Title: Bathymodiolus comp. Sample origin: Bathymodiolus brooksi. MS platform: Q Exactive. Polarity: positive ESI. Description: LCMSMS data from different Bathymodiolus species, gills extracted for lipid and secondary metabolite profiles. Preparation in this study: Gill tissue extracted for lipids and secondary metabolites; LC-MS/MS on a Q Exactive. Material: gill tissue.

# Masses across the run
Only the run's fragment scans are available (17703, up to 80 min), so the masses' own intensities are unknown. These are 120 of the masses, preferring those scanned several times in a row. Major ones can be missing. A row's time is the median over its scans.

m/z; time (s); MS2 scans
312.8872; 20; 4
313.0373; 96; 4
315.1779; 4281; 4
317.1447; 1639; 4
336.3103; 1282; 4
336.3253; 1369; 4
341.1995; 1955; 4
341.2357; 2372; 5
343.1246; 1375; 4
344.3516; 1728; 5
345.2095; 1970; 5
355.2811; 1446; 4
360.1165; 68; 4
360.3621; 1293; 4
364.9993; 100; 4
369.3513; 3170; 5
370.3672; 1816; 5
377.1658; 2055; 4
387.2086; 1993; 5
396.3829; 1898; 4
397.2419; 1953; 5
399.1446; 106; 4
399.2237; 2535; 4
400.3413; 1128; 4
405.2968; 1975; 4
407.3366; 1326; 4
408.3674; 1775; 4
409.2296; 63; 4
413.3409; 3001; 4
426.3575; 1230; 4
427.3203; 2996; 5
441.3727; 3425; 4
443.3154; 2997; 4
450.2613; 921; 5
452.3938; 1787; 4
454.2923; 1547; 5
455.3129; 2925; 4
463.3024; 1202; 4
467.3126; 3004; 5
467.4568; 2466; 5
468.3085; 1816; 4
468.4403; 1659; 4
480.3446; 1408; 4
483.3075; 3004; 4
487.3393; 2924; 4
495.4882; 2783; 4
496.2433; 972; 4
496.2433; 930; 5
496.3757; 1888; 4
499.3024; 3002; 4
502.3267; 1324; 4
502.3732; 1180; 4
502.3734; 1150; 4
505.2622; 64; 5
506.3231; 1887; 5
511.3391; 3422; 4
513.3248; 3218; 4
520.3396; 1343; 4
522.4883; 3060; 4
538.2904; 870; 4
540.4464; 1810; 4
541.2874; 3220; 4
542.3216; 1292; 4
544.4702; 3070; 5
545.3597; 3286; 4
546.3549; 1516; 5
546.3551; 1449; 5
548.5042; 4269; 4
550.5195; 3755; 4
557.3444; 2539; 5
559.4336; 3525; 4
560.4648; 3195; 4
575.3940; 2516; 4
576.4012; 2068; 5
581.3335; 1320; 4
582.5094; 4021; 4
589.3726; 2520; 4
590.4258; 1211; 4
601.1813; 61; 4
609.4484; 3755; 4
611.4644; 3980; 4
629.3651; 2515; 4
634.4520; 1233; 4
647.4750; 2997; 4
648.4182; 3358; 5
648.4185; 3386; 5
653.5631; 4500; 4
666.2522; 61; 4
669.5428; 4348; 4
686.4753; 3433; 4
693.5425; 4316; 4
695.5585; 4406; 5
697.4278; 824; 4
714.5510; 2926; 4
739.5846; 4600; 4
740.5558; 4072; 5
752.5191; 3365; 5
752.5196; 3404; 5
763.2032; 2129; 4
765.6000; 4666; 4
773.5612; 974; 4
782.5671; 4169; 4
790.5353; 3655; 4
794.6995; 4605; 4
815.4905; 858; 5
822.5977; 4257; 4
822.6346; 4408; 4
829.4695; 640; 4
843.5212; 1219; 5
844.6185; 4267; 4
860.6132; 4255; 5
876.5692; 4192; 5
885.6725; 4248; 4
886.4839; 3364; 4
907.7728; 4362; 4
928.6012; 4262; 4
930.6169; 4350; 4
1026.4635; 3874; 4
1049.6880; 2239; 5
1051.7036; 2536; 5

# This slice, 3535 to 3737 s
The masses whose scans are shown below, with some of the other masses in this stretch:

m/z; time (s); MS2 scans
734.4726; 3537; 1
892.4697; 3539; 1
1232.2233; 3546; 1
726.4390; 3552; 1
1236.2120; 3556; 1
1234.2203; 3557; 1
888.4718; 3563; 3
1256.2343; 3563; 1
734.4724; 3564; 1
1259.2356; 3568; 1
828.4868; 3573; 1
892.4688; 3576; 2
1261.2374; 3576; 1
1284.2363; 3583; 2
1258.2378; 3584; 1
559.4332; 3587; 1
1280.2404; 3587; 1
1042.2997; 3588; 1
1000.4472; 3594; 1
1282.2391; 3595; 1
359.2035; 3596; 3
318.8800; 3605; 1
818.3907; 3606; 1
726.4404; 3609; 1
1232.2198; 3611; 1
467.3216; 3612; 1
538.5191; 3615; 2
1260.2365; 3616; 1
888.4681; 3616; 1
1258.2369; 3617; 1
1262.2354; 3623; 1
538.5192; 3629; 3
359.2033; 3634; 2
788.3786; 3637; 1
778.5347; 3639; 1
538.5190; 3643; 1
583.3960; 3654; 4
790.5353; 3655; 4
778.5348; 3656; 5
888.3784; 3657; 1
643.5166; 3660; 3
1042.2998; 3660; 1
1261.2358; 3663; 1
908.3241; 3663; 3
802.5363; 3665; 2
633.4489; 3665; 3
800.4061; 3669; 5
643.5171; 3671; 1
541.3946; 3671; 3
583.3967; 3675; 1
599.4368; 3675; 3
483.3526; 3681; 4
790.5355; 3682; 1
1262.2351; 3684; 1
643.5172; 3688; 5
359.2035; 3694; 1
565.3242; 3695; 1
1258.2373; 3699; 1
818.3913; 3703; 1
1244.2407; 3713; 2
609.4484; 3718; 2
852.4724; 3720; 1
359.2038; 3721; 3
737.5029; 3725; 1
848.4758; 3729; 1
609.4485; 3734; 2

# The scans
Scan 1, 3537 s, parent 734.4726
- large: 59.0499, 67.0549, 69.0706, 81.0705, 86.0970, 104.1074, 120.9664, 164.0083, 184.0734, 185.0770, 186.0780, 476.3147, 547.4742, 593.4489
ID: Level 4: C41H69NO8P+.
Assigned peaks: 59.0499 C3H7O+; 67.0549 C5H7+; 69.0706 C5H9+; 81.0705 C6H9+; 86.0970 C5H12N+; 104.1074 C5H14NO+; 184.0734 C5H15NO4P+; 476.3147 C24H47NO6P+; 547.4742 C35H63O4+ loss of C6H6NO4P

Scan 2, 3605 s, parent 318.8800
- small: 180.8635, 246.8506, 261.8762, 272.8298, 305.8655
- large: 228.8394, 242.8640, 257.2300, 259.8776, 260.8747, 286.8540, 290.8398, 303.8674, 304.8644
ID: Likely inorganic or metal-containing ion. (p = 0.80)

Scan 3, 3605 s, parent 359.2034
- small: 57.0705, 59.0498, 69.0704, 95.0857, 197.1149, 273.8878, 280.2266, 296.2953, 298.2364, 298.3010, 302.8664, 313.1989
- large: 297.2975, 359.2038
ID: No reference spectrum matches. No formula scored well. Mass differences fit CH2O2 to 313.1989. Low-mass fragments fit 95.0857 C7H11+, 69.0704 C5H9+, 59.0498 C3H7O+, 57.0705 C4H9+.

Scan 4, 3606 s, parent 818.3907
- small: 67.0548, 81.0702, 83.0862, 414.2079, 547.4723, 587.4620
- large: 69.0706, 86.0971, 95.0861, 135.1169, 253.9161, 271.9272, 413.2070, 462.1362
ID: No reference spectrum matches. No formula scored well. Low-mass fragments fit 135.1169 C10H15+, 95.0861 C7H11+, 86.0971 C5H12N+, 83.0862 C6H11+, 81.0702 C6H9+, 69.0706 C5H9+, 67.0548 C5H7+.

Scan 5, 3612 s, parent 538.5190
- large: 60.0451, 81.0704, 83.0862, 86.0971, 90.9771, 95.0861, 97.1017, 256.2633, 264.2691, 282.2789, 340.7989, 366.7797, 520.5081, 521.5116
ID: Lipid: Cer 18:1;O2/16:0 (C34H67NO3, [M+H]+).
Assigned peaks: 60.0451 C2H6NO+; 81.0704 C6H9+; 83.0862 C6H11+; 95.0861 C7H11+; 97.1017 C7H13+; 256.2633 C16H34NO+; 264.2691 C18H34N+; 282.2789 C18H36NO+

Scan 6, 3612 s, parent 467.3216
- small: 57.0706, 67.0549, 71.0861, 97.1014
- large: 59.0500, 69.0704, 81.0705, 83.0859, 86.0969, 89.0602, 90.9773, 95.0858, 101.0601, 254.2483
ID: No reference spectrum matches. No formula scored well. Low-mass fragments fit 101.0601 C5H9O2+, 97.1014 C7H13+, 95.0858 C7H11+, 89.0602 C4H9O2+, 86.0969 C5H12N+, 83.0859 C6H11+, 81.0705 C6H9+, 71.0861 C5H11+, 69.0704 C5H9+, 67.0549 C5H7+.

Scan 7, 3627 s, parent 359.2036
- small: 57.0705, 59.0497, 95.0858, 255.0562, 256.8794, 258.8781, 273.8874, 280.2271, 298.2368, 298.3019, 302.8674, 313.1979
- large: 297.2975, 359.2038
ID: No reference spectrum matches. No formula scored well. Low-mass fragments fit 95.0858 C7H11+, 59.0497 C3H7O+, 57.0705 C4H9+.

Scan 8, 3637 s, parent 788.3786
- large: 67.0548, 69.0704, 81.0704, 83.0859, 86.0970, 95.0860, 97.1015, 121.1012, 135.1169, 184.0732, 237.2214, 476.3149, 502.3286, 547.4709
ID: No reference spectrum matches. No formula scored well. Low-mass fragments fit 135.1169 C10H15+, 121.1012 C9H13+, 97.1015 C7H13+, 95.0860 C7H11+, 86.0970 C5H12N+, 83.0859 C6H11+, 81.0704 C6H9+, 69.0704 C5H9+, 67.0548 C5H7+.

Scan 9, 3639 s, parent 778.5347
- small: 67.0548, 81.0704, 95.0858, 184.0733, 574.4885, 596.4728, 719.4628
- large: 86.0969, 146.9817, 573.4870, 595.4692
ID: Likely formula C42H78NO8P ([M+Na]+, ion C42H78NNaO8P+). (p = 0.94). Likely class: Glycerophospholipids.
Assigned peaks: 81.0704 C6H9+; 86.0969 C5H12N+; 95.0858 C7H11+; 146.9817 C2H5NaO4P+; 573.4870 C35H66NaO4+

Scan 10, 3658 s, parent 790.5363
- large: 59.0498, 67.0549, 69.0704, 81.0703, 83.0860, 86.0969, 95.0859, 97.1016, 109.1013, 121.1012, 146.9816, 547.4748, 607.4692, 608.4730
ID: Likely formula C43H78NO8P ([M+Na]+, ion C43H78NNaO8P+). (p = 0.90). Likely class: Glycerophospholipids.
Assigned peaks: 59.0498 C3H7O+; 67.0549 C5H7+; 69.0704 C5H9+; 81.0703 C6H9+; 83.0860 C6H11+; 86.0969 C5H12N+; 95.0859 C7H11+; 97.1016 C7H13+; 109.1013 C8H13+; 121.1012 C9H13+; 146.9816 C2H5NaO4P+; 547.4748 C35H63O4+

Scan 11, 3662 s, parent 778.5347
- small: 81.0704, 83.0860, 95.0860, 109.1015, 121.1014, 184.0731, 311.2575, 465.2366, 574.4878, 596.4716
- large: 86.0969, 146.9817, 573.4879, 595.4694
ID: Likely formula C42H78NO8P ([M+Na]+, ion C42H78NNaO8P+). (p = 0.94). Likely class: Glycerophospholipids.
Assigned peaks: 81.0704 C6H9+; 86.0969 C5H12N+; 95.0860 C7H11+; 146.9817 C2H5NaO4P+; 311.2575 C17H36NaO3+

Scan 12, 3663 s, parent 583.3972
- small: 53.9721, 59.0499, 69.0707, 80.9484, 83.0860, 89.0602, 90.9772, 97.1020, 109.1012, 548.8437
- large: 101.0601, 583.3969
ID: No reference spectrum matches. Tentative formulas, best first: C29H60O9P+ 0.56; C34H56NaO6+ 0.10; C31H60KO7+ 0.10. The first would be C29H59O9P as [M+H]+. Assuming C29H60O9P+: assigned product ions: 109.1012 C8H13+, 101.0601 C5H9O2+, 97.1020 C7H13+, 89.0602 C4H9O2+, 83.0860 C6H11+, 69.0707 C5H9+, 59.0499 C3H7O+.

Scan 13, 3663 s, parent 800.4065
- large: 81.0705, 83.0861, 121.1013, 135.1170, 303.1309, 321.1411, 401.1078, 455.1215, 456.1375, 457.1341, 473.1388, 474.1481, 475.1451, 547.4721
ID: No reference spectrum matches. No formula scored well. Low-mass fragments fit 135.1170 C10H15+, 121.1013 C9H13+, 83.0861 C6H11+, 81.0705 C6H9+.

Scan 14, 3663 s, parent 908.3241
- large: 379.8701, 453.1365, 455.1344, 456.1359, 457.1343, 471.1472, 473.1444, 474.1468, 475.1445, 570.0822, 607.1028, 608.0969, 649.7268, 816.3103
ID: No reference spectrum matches. No formula scored well.

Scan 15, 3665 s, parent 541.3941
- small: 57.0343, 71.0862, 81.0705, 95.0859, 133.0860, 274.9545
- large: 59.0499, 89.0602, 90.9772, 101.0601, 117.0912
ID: [M+H]+ of C27H56O10, probably PPG (9), CC(O)COC(C)COC(C)COC(C)COC(C)COC(C)COC(C)COC(C)COC(C)CO. (p = 0.71). Likely class: Organooxygen compounds.
Assigned peaks: 57.0343 C3H5O+; 59.0499 C3H7O+; 89.0602 C4H9O2+ (piece *COC(C)CO); 95.0859 C7H11+; 101.0601 C5H9O2+; 117.0912 C6H13O2+
Candidates for C27H56O10 [M+H]+, with the chance of each: PPG (9), CC(O)COC(C)COC(C)COC(C)COC(C)COC(C)COC(C)COC(C)COC(C)CO: 0.71; other: 0.29

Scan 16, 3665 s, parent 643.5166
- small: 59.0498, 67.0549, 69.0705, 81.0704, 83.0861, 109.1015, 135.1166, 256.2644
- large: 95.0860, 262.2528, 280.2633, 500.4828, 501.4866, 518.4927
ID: [M+H]+ of C36H71N2O5P; a weak lead is CCCCCCCCCC=CCCC=CC(O)C(COP(=O)(O)CCN)NC(=O)CCCCCCCCCCCCCCC or something close to it. (p = 0.52). Likely class: Sphingolipids.
Assigned peaks: 59.0498 C3H7O+; 67.0549 C5H7+; 69.0705 C5H9+; 81.0704 C6H9+; 83.0861 C6H11+; 95.0860 C7H11+; 109.1015 C8H13+; 135.1166 C10H15+; 262.2528 C18H32N+; 280.2633 C18H34NO+; 500.4828 C34H62NO+; 518.4927 C34H64NO2+ loss of C2H8NO3P
Candidates for C36H71N2O5P [M+H]+, with the chance of each: CCCCCCCCCC=CCCC=CC(O)C(COP(=O)(O)CCN)NC(=O)CCCCCCCCCCCCCCC: 0.28; other: 0.72

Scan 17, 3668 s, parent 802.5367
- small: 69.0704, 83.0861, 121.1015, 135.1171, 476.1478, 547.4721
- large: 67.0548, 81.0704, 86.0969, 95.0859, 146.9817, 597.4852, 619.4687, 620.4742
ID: Best ion formula, uncertain: C44H78NNaO8P+. (p = 0.78). Likely class: Glycerophospholipids.
Assigned peaks: 67.0548 C5H7+; 69.0704 C5H9+; 81.0704 C6H9+; 83.0861 C6H11+; 86.0969 C5H12N+; 95.0859 C7H11+; 121.1015 C9H13+; 135.1171 C10H15+; 146.9817 C2H5NaO4P+; 619.4687 C32H69NaO7P+ loss of C12H9NO

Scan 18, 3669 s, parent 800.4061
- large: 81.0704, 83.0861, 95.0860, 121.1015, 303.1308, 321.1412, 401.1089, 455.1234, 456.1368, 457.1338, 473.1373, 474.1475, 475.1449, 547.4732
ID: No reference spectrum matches. No formula scored well. Low-mass fragments fit 121.1015 C9H13+, 95.0860 C7H11+, 83.0861 C6H11+, 81.0704 C6H9+.

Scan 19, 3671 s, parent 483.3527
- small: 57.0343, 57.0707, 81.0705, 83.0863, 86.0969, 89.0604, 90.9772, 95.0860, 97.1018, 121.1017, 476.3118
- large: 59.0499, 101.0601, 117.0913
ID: Likely PPG (8), CC(O)COC(C)COC(C)COC(C)COC(C)COC(C)COC(C)COC(C)CO or a close isomer (C24H50O9, [M+H]+). (p = 0.85). Likely class: Organooxygen compounds.
Assigned peaks: 57.0343 C3H5O+; 57.0707 C4H9+; 59.0499 C3H7O+; 81.0705 C6H9+; 83.0863 C6H11+; 89.0604 C4H9O2+; 95.0860 C7H11+; 97.1018 C7H13+; 101.0601 C5H9O2+; 117.0913 C6H13O2+; 121.1017 C9H13+
Candidates for C24H50O9 [M+H]+, with the chance of each: PPG (8), CC(O)COC(C)COC(C)COC(C)COC(C)COC(C)COC(C)COC(C)CO: 0.13; CC(O)COC(C)COC(C)COC(C)COCC(C)OCC(C)OCC(C)OCC(C)O: 0.08; other: 0.79

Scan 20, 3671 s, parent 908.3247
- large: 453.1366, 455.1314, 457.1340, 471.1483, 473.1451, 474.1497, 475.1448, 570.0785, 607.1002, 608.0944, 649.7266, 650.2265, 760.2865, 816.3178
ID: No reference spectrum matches. No formula scored well.

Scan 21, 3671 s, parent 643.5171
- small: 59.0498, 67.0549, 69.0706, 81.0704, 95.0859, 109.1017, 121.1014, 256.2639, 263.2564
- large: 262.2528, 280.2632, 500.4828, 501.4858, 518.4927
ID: [M+H]+ of C36H71N2O5P; a weak lead is CCCCCCCCCC=CCCC=CC(O)C(COP(=O)(O)CCN)NC(=O)CCCCCCCCCCCCCCC or something close to it. (p = 0.52). Likely class: Sphingolipids.
Assigned peaks: 59.0498 C3H7O+; 67.0549 C5H7+; 69.0706 C5H9+; 81.0704 C6H9+; 95.0859 C7H11+; 109.1017 C8H13+; 121.1014 C9H13+; 256.2639 C16H34NO+; 262.2528 C18H32N+; 280.2632 C18H34NO+; 500.4828 C34H62NO+; 518.4927 C34H64NO2+ loss of C2H8NO3P
Candidates for C36H71N2O5P [M+H]+, with the chance of each: CCCCCCCCCC=CCCC=CC(O)C(COP(=O)(O)CCN)NC(=O)CCCCCCCCCCCCCCC: 0.28; other: 0.72

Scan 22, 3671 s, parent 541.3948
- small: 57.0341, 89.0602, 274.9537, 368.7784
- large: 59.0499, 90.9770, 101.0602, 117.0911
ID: [M+H]+ of C27H56O10, probably PPG (9), CC(O)COC(C)COC(C)COC(C)COC(C)COC(C)COC(C)COC(C)COC(C)CO. (p = 0.71). Likely class: Organooxygen compounds.
Assigned peaks: 57.0341 C3H5O+; 59.0499 C3H7O+; 89.0602 C4H9O2+ (piece *COC(C)CO); 101.0602 C5H9O2+; 117.0911 C6H13O2+
Candidates for C27H56O10 [M+H]+, with the chance of each: PPG (9), CC(O)COC(C)COC(C)COC(C)COC(C)COC(C)COC(C)COC(C)COC(C)CO: 0.71; other: 0.29

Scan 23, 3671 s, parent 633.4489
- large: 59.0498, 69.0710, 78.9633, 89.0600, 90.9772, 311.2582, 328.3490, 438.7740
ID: A weak lead: PA 31:1, C34H65O8P, [M+H]+. This scan alone may not settle the call. (p = 0.66).
Assigned peaks: 59.0498 C3H7O+; 69.0710 C5H9+; 311.2582 C19H35O3+

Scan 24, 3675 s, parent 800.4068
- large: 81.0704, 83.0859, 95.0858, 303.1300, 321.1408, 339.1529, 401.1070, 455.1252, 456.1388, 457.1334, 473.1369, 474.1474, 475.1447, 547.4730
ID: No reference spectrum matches. No formula scored well. Low-mass fragments fit 95.0858 C7H11+, 83.0859 C6H11+, 81.0704 C6H9+.

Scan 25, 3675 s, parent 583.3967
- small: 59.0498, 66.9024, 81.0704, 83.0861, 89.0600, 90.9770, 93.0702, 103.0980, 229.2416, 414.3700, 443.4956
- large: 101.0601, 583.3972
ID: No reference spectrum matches. No formula scored well. Low-mass fragments fit 101.0601 C5H9O2+, 93.0702 C7H9+, 89.0600 C4H9O2+, 83.0861 C6H11+, 81.0704 C6H9+, 59.0498 C3H7O+.

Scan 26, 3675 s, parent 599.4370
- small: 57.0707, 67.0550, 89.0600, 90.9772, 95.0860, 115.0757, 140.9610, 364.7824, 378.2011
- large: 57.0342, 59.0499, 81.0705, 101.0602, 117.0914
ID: [M+H]+ of C30H62O11; a weak lead is CC(O)COC(C)COC(C)COC(C)COC(C)COCC(C)OCC(C)OCC(C)OCC(C)OCC(C)O or something close to it. (p = 0.52). Likely class: Organooxygen compounds.
Assigned peaks: 57.0342 C3H5O+; 59.0499 C3H7O+; 81.0705 C6H9+; 89.0600 C4H9O2+; 95.0860 C7H11+; 101.0602 C5H9O2+; 115.0757 C6H11O2+; 117.0914 C6H13O2+

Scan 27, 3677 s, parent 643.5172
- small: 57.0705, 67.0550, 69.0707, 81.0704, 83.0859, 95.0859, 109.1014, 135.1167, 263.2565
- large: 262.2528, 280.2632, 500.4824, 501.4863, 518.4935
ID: [M+H]+ of C36H71N2O5P; a weak lead is CCCCCCCCCC=CCCC=CC(O)C(COP(=O)(O)CCN)NC(=O)CCCCCCCCCCCCCCC or something close to it. (p = 0.52). Likely class: Sphingolipids.
Assigned peaks: 67.0550 C5H7+; 69.0707 C5H9+; 81.0704 C6H9+; 83.0859 C6H11+; 95.0859 C7H11+; 109.1014 C8H13+; 262.2528 C18H32N+; 280.2632 C18H34NO+; 500.4824 C34H62NO+; 518.4935 C34H64NO2+ loss of C2H8NO3P
Candidates for C36H71N2O5P [M+H]+, with the chance of each: CCCCCCCCCC=CCCC=CC(O)C(COP(=O)(O)CCN)NC(=O)CCCCCCCCCCCCCCC: 0.28; other: 0.72

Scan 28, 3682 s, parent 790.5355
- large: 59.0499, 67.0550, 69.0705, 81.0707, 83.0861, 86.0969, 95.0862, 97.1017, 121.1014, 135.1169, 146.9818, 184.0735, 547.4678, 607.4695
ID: Likely formula C43H78NO8P ([M+Na]+, ion C43H78NNaO8P+). (p = 0.90). Likely class: Glycerophospholipids.
Assigned peaks: 59.0499 C3H7O+; 67.0550 C5H7+; 69.0705 C5H9+; 81.0707 C6H9+; 83.0861 C6H11+; 86.0969 C5H12N+; 95.0862 C7H11+; 97.1017 C7H13+; 121.1014 C9H13+; 135.1169 C10H15+; 146.9818 C2H5NaO4P+

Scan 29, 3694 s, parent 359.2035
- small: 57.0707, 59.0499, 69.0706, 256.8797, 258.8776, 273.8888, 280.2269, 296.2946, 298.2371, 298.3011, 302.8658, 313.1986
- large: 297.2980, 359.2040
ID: Best ion formula, uncertain: C16H32NaO7+. The call may need more than this one scan.

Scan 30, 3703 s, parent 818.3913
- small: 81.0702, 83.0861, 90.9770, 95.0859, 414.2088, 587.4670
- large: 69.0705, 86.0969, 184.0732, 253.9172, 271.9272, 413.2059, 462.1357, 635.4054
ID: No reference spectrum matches. No formula scored well. Low-mass fragments fit 95.0859 C7H11+, 86.0969 C5H12N+, 83.0861 C6H11+, 81.0702 C6H9+, 69.0705 C5H9+.

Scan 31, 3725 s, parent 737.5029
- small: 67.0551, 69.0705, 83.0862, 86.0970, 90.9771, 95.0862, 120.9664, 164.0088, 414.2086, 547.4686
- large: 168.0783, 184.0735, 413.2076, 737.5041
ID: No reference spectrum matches. No formula scored well. Low-mass fragments fit 95.0862 C7H11+, 86.0970 C5H12N+, 83.0862 C6H11+, 69.0705 C5H9+.

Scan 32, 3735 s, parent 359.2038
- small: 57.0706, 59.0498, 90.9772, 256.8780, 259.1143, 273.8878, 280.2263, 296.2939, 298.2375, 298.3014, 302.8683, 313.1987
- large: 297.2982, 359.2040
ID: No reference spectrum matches. No formula scored well. Mass differences fit CH2O2 to 313.1987. Low-mass fragments fit 59.0498 C3H7O+, 57.0706 C4H9+.

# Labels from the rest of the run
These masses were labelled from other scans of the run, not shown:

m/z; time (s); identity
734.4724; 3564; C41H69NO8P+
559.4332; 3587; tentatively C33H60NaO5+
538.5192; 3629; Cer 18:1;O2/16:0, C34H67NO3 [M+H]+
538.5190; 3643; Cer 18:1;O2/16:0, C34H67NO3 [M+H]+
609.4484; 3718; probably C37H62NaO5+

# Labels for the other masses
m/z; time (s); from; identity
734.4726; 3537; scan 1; C41H69NO8P+
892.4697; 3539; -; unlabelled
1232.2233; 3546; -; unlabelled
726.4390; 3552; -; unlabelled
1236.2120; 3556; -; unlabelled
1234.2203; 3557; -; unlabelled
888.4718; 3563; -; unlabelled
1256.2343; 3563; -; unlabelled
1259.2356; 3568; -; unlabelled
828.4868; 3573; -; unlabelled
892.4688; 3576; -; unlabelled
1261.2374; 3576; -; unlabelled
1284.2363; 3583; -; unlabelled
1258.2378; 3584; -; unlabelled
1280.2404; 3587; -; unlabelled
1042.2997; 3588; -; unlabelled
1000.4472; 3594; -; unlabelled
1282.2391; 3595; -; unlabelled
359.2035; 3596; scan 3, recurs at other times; unlabelled (perhaps background, or a peak's tail)
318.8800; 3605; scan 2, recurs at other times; probably an inorganic or metal-containing ion (perhaps background, or a peak's tail)
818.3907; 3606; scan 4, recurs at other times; unlabelled (perhaps background, or a peak's tail)
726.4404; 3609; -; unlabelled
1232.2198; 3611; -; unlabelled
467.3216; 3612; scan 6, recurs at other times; unlabelled (perhaps background, or a peak's tail)
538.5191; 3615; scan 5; Cer 18:1;O2/16:0, C34H67NO3 [M+H]+
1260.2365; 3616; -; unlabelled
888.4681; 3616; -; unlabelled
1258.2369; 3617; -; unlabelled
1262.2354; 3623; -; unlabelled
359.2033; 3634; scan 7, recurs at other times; unlabelled (perhaps background, or a peak's tail)
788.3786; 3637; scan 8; unlabelled
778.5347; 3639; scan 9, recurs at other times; probably C42H78NO8P [M+Na]+ (perhaps background, or a peak's tail)
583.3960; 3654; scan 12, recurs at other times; unlabelled (perhaps background, or a peak's tail)
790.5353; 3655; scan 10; probably C43H78NO8P [M+Na]+
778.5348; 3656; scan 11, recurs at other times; probably C42H78NO8P [M+Na]+ (perhaps background, or a peak's tail)
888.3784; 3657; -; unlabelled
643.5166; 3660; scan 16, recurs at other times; tentatively CCCCCCCCCC=CCCC=CC(O)C(COP(=O)(O)CCN)NC(=O)CCCCCCCCCCCCCCC or an isomer, C36H71N2O5P [M+H]+ (perhaps background, or a peak's tail)
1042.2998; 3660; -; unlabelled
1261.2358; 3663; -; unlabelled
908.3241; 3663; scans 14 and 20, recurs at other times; unlabelled (perhaps background, or a peak's tail)
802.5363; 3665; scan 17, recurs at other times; tentatively C44H78NNaO8P+ (perhaps background, or a peak's tail)
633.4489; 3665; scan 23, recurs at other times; tentatively PA 31:1, C34H65O8P [M+H]+ (perhaps background, or a peak's tail)
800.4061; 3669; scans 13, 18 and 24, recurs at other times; unlabelled (perhaps background, or a peak's tail)
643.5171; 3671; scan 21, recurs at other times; tentatively CCCCCCCCCC=CCCC=CC(O)C(COP(=O)(O)CCN)NC(=O)CCCCCCCCCCCCCCC or an isomer, C36H71N2O5P [M+H]+ (perhaps background, or a peak's tail)
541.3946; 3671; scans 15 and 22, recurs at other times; likely PPG (9), C27H56O10 [M+H]+, usually a lab contaminant (perhaps background, or a peak's tail)
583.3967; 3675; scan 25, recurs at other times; unlabelled (perhaps background, or a peak's tail)
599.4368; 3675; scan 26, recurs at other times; tentatively CC(O)COC(C)COC(C)COC(C)COC(C)COCC(C)OCC(C)OCC(C)OCC(C)OCC(C)O or an isomer, C30H62O11 [M+H]+, usually a lab contaminant (perhaps background, or a peak's tail)
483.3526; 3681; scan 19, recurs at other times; likely PPG (8) or an isomer, C24H50O9 [M+H]+, usually a lab contaminant (perhaps background, or a peak's tail)
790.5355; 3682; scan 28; probably C43H78NO8P [M+Na]+
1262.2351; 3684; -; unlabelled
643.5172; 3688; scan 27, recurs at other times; tentatively CCCCCCCCCC=CCCC=CC(O)C(COP(=O)(O)CCN)NC(=O)CCCCCCCCCCCCCCC or an isomer, C36H71N2O5P [M+H]+ (perhaps background, or a peak's tail)
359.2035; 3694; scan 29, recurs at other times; tentatively C16H32NaO7+ (perhaps background, or a peak's tail)
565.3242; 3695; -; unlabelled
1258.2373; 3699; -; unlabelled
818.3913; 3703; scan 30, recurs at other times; unlabelled (perhaps background, or a peak's tail)
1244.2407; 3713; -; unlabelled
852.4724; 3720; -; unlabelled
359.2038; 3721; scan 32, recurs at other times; unlabelled (perhaps background, or a peak's tail)
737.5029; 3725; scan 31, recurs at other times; unlabelled (perhaps background, or a peak's tail)
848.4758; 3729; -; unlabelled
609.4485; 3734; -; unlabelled